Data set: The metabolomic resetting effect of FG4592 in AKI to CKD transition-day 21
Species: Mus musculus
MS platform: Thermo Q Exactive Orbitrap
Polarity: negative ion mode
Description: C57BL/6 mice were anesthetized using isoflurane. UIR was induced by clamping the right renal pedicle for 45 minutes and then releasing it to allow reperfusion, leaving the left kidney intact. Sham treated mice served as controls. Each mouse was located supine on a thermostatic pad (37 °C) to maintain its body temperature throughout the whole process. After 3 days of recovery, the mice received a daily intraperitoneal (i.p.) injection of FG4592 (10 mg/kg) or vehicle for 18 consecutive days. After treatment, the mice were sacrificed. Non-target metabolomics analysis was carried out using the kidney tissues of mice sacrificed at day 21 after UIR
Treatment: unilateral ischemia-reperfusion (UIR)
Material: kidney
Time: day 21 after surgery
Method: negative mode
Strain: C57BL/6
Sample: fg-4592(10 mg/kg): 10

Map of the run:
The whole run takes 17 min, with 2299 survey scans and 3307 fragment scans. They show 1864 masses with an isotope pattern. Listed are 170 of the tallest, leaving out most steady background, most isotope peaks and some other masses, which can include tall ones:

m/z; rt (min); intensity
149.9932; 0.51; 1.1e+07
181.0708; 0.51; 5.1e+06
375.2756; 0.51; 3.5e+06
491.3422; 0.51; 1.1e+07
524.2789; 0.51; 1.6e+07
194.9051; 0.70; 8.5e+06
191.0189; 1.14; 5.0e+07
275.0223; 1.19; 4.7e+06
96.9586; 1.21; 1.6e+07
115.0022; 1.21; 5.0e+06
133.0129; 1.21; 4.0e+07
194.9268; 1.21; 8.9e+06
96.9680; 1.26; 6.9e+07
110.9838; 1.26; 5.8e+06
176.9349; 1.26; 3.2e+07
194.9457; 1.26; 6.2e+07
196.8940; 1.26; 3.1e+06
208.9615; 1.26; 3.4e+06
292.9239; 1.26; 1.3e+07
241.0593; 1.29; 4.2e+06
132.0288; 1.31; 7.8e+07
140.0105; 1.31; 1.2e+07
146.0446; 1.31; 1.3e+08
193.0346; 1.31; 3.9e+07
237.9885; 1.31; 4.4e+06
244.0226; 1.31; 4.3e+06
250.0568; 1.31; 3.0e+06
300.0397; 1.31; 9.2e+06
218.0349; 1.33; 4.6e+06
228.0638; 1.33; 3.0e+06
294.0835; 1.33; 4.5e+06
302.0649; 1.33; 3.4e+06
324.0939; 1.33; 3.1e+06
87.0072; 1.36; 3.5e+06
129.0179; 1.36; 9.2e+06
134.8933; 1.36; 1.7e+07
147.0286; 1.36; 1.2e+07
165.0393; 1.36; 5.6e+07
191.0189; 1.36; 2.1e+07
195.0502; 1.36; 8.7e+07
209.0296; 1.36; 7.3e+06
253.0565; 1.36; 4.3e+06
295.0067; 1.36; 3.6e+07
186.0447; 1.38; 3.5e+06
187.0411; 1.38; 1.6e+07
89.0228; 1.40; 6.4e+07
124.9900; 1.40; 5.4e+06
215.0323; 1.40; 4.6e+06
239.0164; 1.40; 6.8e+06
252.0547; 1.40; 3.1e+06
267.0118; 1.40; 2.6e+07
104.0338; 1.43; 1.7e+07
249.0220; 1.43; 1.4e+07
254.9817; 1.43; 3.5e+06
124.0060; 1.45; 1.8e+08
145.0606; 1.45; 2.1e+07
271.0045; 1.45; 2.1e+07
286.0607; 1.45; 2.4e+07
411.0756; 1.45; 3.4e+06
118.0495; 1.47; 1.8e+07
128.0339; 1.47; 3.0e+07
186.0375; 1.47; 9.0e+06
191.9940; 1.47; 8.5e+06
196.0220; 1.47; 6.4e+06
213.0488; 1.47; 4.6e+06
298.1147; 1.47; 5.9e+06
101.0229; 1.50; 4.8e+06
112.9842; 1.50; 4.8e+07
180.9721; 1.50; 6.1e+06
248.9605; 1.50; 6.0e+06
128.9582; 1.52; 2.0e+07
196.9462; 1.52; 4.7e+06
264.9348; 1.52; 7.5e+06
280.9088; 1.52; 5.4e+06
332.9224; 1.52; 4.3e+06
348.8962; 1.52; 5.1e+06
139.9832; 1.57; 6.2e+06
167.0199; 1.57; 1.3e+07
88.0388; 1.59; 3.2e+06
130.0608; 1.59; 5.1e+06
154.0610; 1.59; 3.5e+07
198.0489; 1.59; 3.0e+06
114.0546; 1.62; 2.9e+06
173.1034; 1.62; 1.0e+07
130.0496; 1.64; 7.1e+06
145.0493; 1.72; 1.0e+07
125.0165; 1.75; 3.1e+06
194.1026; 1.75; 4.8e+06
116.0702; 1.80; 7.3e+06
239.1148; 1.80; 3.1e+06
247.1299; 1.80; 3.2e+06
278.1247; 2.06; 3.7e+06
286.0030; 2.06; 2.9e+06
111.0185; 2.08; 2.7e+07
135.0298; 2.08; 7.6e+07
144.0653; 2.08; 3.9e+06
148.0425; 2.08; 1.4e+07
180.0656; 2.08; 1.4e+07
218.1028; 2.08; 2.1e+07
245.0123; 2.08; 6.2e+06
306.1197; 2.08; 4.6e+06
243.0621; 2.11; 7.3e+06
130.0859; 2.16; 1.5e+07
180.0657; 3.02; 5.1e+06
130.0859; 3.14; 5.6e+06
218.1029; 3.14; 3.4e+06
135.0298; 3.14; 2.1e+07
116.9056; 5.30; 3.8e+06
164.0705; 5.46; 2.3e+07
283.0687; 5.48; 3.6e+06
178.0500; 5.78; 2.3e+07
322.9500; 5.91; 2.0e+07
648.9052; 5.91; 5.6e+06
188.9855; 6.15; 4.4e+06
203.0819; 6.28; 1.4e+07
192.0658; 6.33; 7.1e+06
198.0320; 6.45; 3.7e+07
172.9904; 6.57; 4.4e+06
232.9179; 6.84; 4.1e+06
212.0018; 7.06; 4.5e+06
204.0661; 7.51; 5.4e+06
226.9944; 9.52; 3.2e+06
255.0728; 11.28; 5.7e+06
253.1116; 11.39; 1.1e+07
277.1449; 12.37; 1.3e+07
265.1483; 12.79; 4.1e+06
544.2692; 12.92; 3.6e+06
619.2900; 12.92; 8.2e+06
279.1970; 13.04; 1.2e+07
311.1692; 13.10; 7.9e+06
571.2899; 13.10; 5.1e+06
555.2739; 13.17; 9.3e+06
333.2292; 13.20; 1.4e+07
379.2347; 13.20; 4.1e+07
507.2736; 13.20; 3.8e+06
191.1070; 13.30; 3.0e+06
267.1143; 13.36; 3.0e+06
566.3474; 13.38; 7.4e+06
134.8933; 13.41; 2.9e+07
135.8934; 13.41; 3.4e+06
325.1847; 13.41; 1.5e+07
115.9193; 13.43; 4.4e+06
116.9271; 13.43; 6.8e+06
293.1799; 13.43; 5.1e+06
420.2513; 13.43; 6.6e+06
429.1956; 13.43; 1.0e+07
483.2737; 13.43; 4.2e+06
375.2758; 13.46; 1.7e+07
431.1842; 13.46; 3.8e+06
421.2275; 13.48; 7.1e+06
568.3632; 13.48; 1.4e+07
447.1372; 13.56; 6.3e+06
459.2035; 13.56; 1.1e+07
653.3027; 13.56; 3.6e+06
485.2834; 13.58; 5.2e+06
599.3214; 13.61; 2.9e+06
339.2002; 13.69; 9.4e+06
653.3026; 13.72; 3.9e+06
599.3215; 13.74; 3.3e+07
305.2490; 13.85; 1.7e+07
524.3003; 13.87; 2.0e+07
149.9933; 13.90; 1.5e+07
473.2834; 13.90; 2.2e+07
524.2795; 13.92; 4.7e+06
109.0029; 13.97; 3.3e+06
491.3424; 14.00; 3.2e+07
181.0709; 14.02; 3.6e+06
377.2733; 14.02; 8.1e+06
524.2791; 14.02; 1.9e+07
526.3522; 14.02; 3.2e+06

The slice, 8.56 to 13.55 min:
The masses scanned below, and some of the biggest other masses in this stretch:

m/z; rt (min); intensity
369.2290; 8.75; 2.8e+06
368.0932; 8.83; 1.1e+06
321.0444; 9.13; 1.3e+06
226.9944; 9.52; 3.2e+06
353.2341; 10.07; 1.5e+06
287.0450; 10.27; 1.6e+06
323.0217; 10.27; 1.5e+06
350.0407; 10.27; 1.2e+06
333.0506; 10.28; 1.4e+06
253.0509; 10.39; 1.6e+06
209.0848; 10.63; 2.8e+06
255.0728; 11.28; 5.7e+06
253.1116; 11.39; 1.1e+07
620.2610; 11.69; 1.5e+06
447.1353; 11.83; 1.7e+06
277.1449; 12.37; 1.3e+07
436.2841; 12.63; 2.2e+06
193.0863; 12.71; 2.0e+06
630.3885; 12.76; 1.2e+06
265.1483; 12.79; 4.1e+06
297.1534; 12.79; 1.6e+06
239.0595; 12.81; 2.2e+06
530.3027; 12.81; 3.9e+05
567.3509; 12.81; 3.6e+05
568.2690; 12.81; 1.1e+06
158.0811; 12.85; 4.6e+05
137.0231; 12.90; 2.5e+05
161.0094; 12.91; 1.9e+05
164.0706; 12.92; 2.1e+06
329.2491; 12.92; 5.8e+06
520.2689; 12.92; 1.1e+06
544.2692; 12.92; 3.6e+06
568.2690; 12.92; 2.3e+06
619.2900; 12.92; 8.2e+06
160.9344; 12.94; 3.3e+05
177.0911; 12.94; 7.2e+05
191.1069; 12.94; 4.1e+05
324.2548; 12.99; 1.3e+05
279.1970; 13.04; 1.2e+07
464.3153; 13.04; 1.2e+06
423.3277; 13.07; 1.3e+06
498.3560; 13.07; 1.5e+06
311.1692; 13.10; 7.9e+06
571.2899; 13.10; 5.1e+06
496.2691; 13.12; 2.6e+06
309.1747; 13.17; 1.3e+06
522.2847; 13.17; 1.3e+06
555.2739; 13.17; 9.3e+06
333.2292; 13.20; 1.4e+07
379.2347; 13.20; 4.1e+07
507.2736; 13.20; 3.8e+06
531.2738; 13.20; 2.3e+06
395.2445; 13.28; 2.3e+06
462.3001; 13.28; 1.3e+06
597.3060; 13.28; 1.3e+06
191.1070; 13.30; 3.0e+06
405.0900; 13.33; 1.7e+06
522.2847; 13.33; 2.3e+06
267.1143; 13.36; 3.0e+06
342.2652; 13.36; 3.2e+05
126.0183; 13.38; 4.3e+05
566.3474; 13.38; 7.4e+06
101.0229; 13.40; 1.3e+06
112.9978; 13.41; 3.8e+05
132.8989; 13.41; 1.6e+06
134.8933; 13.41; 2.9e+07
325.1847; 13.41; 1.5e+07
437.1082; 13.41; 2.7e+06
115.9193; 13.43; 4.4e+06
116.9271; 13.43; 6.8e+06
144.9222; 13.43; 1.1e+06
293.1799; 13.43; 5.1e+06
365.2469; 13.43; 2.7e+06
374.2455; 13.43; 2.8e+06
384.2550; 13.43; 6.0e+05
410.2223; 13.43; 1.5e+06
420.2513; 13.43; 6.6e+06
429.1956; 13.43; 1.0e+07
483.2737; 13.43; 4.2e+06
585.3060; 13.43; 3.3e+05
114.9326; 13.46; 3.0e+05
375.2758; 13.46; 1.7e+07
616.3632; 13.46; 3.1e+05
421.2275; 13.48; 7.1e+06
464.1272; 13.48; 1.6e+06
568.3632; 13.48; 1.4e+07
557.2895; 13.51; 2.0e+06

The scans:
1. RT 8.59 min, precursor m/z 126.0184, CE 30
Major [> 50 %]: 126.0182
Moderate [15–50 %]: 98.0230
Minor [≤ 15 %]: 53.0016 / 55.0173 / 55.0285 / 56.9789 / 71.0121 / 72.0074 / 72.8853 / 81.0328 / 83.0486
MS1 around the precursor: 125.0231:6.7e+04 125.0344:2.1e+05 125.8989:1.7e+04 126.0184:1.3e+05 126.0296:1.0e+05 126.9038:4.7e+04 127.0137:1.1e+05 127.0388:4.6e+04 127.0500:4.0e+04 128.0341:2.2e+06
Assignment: Likely formula C5H5NO3 ([M-H]-, ion C5H4NO3-). The spectrum may be mixed.
Assigned peaks: m/z 53.0016 C3HO- loss of C2H3NO2; m/z 55.0173 C3H3O- loss of C2HNO2; m/z 71.0121 C3H3O2- loss of C2HNO; m/z 72.0074 C2H2NO2- loss of C3H2O; m/z 98.0230 C4H4NO2- loss of CO; m/z 126.0182 precursor

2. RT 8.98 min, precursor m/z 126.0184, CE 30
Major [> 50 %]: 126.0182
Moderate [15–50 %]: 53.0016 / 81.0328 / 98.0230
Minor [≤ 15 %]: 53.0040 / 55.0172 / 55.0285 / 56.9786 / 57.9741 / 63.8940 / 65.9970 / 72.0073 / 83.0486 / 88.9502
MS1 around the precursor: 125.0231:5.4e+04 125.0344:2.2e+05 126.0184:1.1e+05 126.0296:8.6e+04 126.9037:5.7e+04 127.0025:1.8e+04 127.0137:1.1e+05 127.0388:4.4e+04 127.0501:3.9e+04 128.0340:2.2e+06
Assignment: Ion formula C5H4NO3-; adduct and structure open.
Assigned peaks: m/z 53.0016 C3HO- loss of C2H3NO2; m/z 53.0040 C3HO- loss of C2H3NO2; m/z 55.0172 C3H3O- loss of C2HNO2; m/z 65.9970 C3NO- loss of C2H4O2; m/z 72.0073 C2H2NO2- loss of C3H2O; m/z 98.0230 C4H4NO2- loss of CO; m/z 126.0182 precursor

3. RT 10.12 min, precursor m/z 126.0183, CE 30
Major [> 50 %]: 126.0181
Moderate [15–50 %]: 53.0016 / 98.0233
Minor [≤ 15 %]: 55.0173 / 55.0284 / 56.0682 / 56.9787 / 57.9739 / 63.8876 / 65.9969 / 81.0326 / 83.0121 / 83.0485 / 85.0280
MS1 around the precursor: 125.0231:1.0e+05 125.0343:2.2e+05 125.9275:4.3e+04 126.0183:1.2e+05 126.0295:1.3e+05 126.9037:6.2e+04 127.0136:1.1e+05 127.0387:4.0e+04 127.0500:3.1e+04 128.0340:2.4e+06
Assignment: Ion formula C5H4NO3-; adduct and structure open.
Assigned peaks: m/z 53.0016 C3HO- loss of C2H3NO2; m/z 55.0173 C3H3O- loss of C2HNO2; m/z 65.9969 C3NO- loss of C2H4O2; m/z 83.0121 C4H3O2- loss of HNCO; m/z 98.0233 C4H4NO2- loss of CO; m/z 126.0181 precursor

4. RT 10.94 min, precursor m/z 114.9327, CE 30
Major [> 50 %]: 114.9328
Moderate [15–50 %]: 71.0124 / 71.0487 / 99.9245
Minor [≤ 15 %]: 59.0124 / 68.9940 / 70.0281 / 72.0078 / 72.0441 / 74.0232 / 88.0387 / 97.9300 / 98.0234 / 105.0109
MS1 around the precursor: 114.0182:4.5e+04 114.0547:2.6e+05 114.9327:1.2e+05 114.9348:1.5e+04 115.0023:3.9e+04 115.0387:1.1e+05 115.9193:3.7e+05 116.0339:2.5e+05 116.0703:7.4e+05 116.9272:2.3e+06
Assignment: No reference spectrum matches. No formula scored well. The spectrum may be mixed.

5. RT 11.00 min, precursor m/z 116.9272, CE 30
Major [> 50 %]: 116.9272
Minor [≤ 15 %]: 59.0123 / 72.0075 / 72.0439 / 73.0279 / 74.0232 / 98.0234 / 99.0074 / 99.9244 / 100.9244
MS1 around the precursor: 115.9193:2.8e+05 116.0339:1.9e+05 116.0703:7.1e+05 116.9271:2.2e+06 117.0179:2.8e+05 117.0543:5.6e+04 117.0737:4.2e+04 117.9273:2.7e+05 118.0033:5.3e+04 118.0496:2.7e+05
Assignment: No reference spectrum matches. No formula scored well.

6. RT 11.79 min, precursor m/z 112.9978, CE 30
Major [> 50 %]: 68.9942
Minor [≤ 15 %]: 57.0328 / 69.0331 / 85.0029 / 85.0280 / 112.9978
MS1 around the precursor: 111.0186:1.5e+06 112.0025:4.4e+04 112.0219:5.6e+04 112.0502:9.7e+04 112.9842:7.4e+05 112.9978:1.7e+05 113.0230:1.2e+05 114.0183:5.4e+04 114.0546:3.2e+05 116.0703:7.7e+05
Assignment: Likely formula C3H2N2O3 ([M-H]-, ion C3HN2O3-). Much of the strong signal is not assigned to this ion. The spectrum may be mixed.

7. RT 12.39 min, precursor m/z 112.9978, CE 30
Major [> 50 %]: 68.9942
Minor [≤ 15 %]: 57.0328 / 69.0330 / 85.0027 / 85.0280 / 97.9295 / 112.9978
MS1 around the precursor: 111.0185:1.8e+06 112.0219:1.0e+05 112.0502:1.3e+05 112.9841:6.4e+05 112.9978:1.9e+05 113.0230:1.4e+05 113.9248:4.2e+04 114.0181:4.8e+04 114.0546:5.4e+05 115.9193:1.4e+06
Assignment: Likely formula C3H2N2O3 ([M-H]-, ion C3HN2O3-). Much of the strong signal is not assigned to this ion. The spectrum may be mixed.

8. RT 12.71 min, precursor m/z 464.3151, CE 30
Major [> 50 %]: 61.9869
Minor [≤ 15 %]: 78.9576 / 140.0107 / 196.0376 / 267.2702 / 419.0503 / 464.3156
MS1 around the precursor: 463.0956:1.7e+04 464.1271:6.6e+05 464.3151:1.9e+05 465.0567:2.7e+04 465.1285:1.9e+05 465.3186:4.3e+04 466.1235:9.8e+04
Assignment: Ion formula probably C23H47NO6P-. The spectrum may be mixed.
Assigned peaks: m/z 78.9576 O3P-; m/z 140.0107 C2H7NO4P-; m/z 464.3156 precursor

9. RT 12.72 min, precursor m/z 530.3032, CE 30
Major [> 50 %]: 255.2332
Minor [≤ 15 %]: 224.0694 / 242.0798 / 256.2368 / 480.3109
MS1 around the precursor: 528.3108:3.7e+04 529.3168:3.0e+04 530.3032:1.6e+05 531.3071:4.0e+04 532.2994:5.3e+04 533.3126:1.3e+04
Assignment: Ion formula C24H50ClNO7P-; adduct and structure open. A better scan would help confirm this.

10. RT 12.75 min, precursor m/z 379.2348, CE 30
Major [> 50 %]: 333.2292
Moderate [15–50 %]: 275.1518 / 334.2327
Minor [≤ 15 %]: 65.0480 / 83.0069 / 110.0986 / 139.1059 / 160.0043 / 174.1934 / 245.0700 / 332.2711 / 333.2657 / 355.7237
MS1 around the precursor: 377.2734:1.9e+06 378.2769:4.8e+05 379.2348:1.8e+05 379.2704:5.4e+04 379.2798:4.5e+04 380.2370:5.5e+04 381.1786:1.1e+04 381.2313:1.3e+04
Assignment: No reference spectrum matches. Tentative formulas, best first: C24H31N2O2- 0.17. Neutral losses: CH2O2 to 333.2292.

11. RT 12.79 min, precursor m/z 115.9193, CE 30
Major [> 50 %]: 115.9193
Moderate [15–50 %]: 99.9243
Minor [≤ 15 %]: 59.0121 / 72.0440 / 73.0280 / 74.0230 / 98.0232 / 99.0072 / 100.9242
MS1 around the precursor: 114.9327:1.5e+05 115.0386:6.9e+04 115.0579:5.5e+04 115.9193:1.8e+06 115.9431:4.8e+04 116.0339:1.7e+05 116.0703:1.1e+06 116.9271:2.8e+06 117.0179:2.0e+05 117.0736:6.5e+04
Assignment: Likely inorganic or metal-containing ion.

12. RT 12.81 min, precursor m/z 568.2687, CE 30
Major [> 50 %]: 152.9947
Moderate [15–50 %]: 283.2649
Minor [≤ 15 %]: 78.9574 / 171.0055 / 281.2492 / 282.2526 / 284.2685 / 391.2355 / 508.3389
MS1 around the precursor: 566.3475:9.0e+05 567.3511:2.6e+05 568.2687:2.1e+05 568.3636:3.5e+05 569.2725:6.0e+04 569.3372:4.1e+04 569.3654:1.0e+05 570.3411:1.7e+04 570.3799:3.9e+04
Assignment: Tentatively the lipid LPS 22:6 (C28H44NO9P, [M-H]-). The spectrum may be mixed.
Assigned peaks: m/z 78.9574 O3P-; m/z 152.9947 C3H6O5P-; m/z 171.0055 C3H8O6P-

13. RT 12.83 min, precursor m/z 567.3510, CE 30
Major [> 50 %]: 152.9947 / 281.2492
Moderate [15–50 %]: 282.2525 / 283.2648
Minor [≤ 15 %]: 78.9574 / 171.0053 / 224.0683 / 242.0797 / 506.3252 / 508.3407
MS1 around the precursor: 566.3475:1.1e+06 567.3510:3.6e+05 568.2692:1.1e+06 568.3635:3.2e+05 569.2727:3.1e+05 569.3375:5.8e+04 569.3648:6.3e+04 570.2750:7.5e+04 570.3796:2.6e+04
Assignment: Ion formula probably C27H53NO9P-. What was isolated is the M+1 isotope of that ion.

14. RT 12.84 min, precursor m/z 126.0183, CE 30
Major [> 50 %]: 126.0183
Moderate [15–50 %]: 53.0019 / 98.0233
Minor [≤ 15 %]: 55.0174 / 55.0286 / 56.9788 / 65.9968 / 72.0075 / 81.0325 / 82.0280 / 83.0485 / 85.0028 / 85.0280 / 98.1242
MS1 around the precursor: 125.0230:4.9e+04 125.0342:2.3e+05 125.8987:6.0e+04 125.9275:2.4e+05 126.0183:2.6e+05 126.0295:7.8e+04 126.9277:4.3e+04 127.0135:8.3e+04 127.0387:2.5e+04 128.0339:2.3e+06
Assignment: Likely formula C5H5NO3 ([M-H]-, ion C5H4NO3-). The spectrum may be mixed.
Assigned peaks: m/z 53.0019 C3HO- loss of C2H3NO2; m/z 55.0174 C3H3O- loss of C2HNO2; m/z 65.9968 C3NO- loss of C2H4O2; m/z 72.0075 C2H2NO2- loss of C3H2O; m/z 82.0280 C4H4NO- loss of CO2; m/z 98.0233 C4H4NO2- loss of CO; m/z 126.0183 precursor

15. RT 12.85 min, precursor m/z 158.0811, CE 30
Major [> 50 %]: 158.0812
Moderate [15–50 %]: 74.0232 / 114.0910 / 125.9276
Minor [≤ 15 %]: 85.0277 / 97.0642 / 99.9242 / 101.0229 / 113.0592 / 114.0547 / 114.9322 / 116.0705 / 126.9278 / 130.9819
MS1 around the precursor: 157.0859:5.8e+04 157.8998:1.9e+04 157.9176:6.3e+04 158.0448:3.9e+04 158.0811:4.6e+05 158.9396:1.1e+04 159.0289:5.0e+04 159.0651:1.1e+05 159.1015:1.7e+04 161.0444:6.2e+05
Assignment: Ion formula probably C7H12NO3-.
Assigned peaks: m/z 74.0232 C2H4NO2- loss of C5H8O; m/z 85.0277 C4H5O2- loss of C3H7NO; m/z 97.0642 C6H9O- loss of CH3NO2; m/z 101.0229 C4H5O3- loss of C3H7N; m/z 113.0592 C6H9O2- loss of CH3NO; m/z 114.0547 C5H8NO2- loss of C2H4O; m/z 114.0910 C6H12NO- loss of CO2; m/z 116.0705 C5H10NO2- loss of C2H2O; m/z 158.0812 precursor

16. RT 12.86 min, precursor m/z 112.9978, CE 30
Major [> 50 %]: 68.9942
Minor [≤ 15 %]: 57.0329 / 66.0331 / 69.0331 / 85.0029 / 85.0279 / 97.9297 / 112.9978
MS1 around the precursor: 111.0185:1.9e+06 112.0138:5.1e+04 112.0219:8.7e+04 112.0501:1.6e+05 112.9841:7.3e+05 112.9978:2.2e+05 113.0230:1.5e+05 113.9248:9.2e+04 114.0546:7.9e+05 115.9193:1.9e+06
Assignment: Ion formula C3HN2O3-; adduct and structure open. Much of the strong signal is not assigned to this ion. The spectrum may be mixed.

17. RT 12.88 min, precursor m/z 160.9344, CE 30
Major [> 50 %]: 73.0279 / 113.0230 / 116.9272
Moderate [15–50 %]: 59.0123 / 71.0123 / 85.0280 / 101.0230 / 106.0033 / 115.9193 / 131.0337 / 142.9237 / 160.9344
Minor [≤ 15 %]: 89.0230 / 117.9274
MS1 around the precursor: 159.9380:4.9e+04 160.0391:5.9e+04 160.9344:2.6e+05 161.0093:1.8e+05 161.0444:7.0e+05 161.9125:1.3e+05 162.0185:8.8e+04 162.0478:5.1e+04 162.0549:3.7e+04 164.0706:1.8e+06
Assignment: Likely inorganic or metal-containing ion. A better scan would help confirm this. The spectrum may be mixed.

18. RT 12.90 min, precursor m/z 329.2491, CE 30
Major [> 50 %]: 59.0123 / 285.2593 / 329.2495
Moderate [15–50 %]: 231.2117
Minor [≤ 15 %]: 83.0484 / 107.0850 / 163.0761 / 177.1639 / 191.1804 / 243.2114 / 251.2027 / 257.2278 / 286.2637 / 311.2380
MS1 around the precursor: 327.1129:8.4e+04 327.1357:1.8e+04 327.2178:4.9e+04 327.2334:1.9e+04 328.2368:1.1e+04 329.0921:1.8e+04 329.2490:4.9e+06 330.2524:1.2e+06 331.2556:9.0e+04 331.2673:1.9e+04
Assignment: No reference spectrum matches. No formula scored well. Neutral losses: CO2 to 285.2593. Low-mass fragments fit 59.0123 C2H3O2-.

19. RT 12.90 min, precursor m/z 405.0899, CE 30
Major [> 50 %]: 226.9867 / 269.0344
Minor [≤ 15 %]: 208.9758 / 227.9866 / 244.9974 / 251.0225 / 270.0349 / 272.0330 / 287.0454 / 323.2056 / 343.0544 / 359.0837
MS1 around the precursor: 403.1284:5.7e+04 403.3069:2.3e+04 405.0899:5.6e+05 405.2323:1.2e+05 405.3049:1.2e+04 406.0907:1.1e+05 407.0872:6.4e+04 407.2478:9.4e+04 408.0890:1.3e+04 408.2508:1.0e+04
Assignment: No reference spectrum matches. Tentative formulas, best first: C19H15F2N2O6- 0.14.

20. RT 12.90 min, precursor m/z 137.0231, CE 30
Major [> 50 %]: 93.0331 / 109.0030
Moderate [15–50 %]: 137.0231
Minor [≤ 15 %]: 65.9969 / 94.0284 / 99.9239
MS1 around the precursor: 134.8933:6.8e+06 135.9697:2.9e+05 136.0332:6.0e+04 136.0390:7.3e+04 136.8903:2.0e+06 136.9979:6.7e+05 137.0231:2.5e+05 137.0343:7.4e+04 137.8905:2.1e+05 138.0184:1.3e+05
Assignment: Likely formula C7H6O3 ([M-H]-, ion C7H5O3-). The spectrum may be mixed.

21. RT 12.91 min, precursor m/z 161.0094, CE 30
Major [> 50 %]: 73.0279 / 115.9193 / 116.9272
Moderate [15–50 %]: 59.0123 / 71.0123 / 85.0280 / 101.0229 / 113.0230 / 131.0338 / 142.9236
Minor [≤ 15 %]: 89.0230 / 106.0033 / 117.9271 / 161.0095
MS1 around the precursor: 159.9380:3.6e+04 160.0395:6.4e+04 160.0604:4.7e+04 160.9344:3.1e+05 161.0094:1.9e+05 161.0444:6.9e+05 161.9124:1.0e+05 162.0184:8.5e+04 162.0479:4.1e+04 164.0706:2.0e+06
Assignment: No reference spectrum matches. No formula scored well. Low-mass fragments fit 113.0230 C5H5O3-, 89.0230 C3H5O3-, 73.0279 C3H5O2-, 71.0123 C3H3O2-, 59.0123 C2H3O2-. The spectrum may be mixed.

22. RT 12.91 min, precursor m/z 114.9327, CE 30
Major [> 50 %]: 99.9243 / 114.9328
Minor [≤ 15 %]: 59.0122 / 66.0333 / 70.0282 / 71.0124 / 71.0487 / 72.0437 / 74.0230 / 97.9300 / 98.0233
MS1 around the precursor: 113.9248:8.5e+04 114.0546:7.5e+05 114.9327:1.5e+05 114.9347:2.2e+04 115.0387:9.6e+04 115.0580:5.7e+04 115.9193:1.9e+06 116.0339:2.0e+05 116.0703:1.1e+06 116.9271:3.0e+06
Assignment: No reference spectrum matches. No formula scored well. The spectrum may be mixed.

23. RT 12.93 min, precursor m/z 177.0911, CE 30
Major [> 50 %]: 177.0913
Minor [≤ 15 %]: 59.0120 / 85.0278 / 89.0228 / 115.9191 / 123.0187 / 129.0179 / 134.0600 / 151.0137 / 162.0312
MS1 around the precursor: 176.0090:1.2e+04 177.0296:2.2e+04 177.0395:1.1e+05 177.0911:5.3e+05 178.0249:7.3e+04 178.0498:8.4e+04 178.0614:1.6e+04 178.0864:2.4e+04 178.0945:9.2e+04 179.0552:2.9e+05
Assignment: Ion formula probably C11H13O2-.

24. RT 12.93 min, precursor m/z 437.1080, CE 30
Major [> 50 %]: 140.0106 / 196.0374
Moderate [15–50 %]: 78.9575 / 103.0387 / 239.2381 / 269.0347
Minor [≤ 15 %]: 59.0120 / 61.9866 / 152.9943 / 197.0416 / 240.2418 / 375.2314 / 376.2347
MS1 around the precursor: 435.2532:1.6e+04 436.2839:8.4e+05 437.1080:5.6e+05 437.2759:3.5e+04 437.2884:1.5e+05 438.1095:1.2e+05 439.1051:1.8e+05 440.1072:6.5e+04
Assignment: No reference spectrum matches. No formula scored well. Low-mass fragments fit 103.0387 C4H7O3-.

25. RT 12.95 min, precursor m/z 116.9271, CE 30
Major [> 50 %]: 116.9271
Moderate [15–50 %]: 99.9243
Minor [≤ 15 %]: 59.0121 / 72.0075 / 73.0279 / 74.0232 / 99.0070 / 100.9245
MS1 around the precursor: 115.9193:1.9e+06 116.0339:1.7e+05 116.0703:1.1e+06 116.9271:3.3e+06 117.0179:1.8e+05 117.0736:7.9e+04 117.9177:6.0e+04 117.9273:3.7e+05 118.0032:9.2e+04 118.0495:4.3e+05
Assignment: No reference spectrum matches. No formula scored well.

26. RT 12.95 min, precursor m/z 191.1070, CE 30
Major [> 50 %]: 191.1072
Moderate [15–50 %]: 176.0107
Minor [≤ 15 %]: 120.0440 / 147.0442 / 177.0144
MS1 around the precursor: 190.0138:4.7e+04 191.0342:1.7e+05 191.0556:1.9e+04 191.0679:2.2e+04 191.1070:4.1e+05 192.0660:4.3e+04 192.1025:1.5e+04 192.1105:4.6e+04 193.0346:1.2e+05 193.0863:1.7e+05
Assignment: Ion formula probably C12H15O2-.

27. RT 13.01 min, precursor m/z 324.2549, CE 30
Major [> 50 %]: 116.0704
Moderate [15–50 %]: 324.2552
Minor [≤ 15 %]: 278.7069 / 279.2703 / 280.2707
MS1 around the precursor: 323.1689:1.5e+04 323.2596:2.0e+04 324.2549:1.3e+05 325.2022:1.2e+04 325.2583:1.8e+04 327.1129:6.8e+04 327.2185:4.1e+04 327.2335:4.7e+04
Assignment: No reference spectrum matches. Tentative formulas, best first: C19H34NO3- 0.30. Low-mass fragments fit 116.0704 C5H10NO2-.

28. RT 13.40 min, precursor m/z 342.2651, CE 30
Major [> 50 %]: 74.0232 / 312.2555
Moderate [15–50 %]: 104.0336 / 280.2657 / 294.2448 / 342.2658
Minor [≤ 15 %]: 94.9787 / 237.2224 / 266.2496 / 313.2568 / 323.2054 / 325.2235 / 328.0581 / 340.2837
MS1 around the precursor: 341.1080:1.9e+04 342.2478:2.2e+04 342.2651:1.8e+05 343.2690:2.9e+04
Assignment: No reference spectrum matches. No formula scored well. Low-mass fragments fit 104.0336 C3H6NO3-, 74.0232 C2H4NO2-.

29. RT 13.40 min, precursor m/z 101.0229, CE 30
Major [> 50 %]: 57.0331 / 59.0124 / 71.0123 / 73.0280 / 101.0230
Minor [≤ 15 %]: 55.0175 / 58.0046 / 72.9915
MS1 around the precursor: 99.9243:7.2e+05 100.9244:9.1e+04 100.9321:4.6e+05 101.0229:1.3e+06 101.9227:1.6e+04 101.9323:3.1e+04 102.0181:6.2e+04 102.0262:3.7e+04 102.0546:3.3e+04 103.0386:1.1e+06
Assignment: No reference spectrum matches. No formula scored well. Neutral losses: CO to 73.0280, CH2O to 71.0123, C2H2O to 59.0124, CO2 to 57.0331. Low-mass fragments fit 73.0280 C3H5O2-, 71.0123 C3H3O2-, 59.0124 C2H3O2-, 57.0331 C3H5O-.

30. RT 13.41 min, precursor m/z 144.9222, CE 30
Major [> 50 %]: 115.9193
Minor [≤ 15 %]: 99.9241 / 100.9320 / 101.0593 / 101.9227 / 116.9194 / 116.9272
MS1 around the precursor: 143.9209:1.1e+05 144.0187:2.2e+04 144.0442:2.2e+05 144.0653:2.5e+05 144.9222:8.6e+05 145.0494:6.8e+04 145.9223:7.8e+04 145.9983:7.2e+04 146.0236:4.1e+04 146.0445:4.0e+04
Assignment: Likely inorganic or metal-containing ion.

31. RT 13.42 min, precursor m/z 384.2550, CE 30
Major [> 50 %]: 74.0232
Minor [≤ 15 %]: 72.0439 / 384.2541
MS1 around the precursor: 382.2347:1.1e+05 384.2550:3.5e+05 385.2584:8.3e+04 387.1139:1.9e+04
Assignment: Likely the lipid FA 22:6 amide of glycine (C24H35NO3, [M-H]-). A better scan would help confirm this.
Assigned peaks: m/z 72.0439 C3H6NO-; m/z 74.0232 C2H4NO2-; m/z 384.2541 precursor

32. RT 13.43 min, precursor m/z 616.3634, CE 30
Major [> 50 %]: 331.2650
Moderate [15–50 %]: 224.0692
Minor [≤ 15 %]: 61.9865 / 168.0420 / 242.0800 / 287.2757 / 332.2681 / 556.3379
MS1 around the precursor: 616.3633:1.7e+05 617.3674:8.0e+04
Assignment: Ion formula C31H55NO9P-; adduct and structure open.

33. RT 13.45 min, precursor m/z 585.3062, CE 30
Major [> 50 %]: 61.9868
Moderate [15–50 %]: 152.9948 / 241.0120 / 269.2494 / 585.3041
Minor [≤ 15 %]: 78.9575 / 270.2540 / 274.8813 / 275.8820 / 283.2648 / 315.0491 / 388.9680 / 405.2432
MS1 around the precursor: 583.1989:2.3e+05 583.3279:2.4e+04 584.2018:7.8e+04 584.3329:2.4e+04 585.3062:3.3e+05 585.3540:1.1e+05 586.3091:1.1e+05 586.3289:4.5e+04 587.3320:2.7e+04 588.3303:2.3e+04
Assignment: Ion formula C26H50O12P-; adduct and structure open. A better scan would help confirm this.

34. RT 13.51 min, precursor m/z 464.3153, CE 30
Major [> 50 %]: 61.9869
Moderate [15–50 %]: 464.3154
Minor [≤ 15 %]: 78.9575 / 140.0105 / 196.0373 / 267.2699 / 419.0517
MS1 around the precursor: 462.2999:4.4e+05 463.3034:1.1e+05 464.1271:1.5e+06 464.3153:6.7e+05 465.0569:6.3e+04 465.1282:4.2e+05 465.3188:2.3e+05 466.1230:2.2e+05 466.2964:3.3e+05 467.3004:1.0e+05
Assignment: Ion formula probably C23H47NO6P-. The spectrum may be mixed.
Assigned peaks: m/z 78.9575 O3P-; m/z 140.0105 C2H7NO4P-; m/z 464.3154 precursor

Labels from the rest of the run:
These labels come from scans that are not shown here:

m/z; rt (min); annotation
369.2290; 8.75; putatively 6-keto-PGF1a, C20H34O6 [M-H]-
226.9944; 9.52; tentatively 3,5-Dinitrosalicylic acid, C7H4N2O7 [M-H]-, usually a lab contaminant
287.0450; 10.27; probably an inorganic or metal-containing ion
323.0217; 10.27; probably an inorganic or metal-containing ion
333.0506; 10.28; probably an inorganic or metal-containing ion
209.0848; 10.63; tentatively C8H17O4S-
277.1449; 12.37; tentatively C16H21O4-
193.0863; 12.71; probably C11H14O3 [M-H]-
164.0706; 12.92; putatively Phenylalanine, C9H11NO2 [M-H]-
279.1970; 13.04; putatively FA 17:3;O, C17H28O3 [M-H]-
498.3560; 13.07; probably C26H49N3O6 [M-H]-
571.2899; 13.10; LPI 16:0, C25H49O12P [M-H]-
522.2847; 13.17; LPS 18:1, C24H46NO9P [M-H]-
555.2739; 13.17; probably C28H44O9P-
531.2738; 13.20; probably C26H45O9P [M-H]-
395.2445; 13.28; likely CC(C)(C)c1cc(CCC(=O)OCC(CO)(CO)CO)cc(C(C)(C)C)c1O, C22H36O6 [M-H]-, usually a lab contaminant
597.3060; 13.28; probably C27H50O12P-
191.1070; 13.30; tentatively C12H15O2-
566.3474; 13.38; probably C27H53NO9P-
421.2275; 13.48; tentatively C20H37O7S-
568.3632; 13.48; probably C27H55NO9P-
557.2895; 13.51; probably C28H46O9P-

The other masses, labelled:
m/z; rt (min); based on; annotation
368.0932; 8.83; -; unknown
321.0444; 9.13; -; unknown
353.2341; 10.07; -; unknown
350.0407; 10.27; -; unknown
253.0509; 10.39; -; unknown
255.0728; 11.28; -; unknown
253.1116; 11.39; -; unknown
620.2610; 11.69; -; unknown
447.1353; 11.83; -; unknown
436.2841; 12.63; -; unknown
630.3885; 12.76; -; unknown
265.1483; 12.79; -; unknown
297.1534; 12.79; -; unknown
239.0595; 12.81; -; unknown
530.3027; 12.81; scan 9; probably C24H50ClNO7P-
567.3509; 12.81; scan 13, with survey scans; probably an isotope peak of 566.3474
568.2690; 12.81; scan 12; tentatively LPS 22:6, C28H44NO9P [M-H]- (the spectrum may be mixed)
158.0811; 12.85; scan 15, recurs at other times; tentatively C7H12NO3- (perhaps background, or a peak's tail)
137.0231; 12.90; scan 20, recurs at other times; probably C7H6O3 [M-H]- (the spectrum may be mixed) (perhaps background, or a peak's tail)
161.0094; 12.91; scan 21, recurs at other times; unknown (perhaps background, or a peak's tail)
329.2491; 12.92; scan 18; unknown
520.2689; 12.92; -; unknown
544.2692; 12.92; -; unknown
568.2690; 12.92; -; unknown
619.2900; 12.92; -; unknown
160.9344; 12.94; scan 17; probably an inorganic or metal-containing ion
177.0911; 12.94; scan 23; tentatively C11H13O2-
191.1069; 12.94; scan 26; tentatively C12H15O2-
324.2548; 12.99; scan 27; unknown
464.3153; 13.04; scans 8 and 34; tentatively C23H47NO6P- (the spectrum may be mixed)
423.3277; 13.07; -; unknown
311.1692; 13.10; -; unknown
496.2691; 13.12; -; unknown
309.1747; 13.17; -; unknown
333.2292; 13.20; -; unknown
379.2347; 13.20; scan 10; unknown
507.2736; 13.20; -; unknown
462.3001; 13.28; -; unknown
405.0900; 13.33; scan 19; unknown
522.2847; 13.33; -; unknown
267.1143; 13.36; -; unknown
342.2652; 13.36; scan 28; unknown
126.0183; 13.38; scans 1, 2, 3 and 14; probably C5H5NO3 [M-H]- (the spectrum may be mixed)
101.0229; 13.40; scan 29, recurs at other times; unknown (perhaps background, or a peak's tail)
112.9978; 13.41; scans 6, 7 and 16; probably C3H2N2O3 [M-H]- (the spectrum may be mixed)
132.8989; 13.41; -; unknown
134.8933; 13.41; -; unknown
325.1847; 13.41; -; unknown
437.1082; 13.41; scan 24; unknown
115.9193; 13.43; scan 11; probably an inorganic or metal-containing ion
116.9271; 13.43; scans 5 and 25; unknown
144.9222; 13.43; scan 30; probably an inorganic or metal-containing ion
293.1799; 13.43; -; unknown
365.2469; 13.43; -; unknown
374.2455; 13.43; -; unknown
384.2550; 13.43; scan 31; likely FA 22:6 amide of glycine, C24H35NO3 [M-H]-
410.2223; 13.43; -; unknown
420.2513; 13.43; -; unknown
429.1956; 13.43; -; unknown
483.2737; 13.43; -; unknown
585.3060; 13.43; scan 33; probably C26H50O12P-
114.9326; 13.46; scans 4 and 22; unknown
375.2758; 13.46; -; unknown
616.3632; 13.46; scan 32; probably C31H55NO9P-
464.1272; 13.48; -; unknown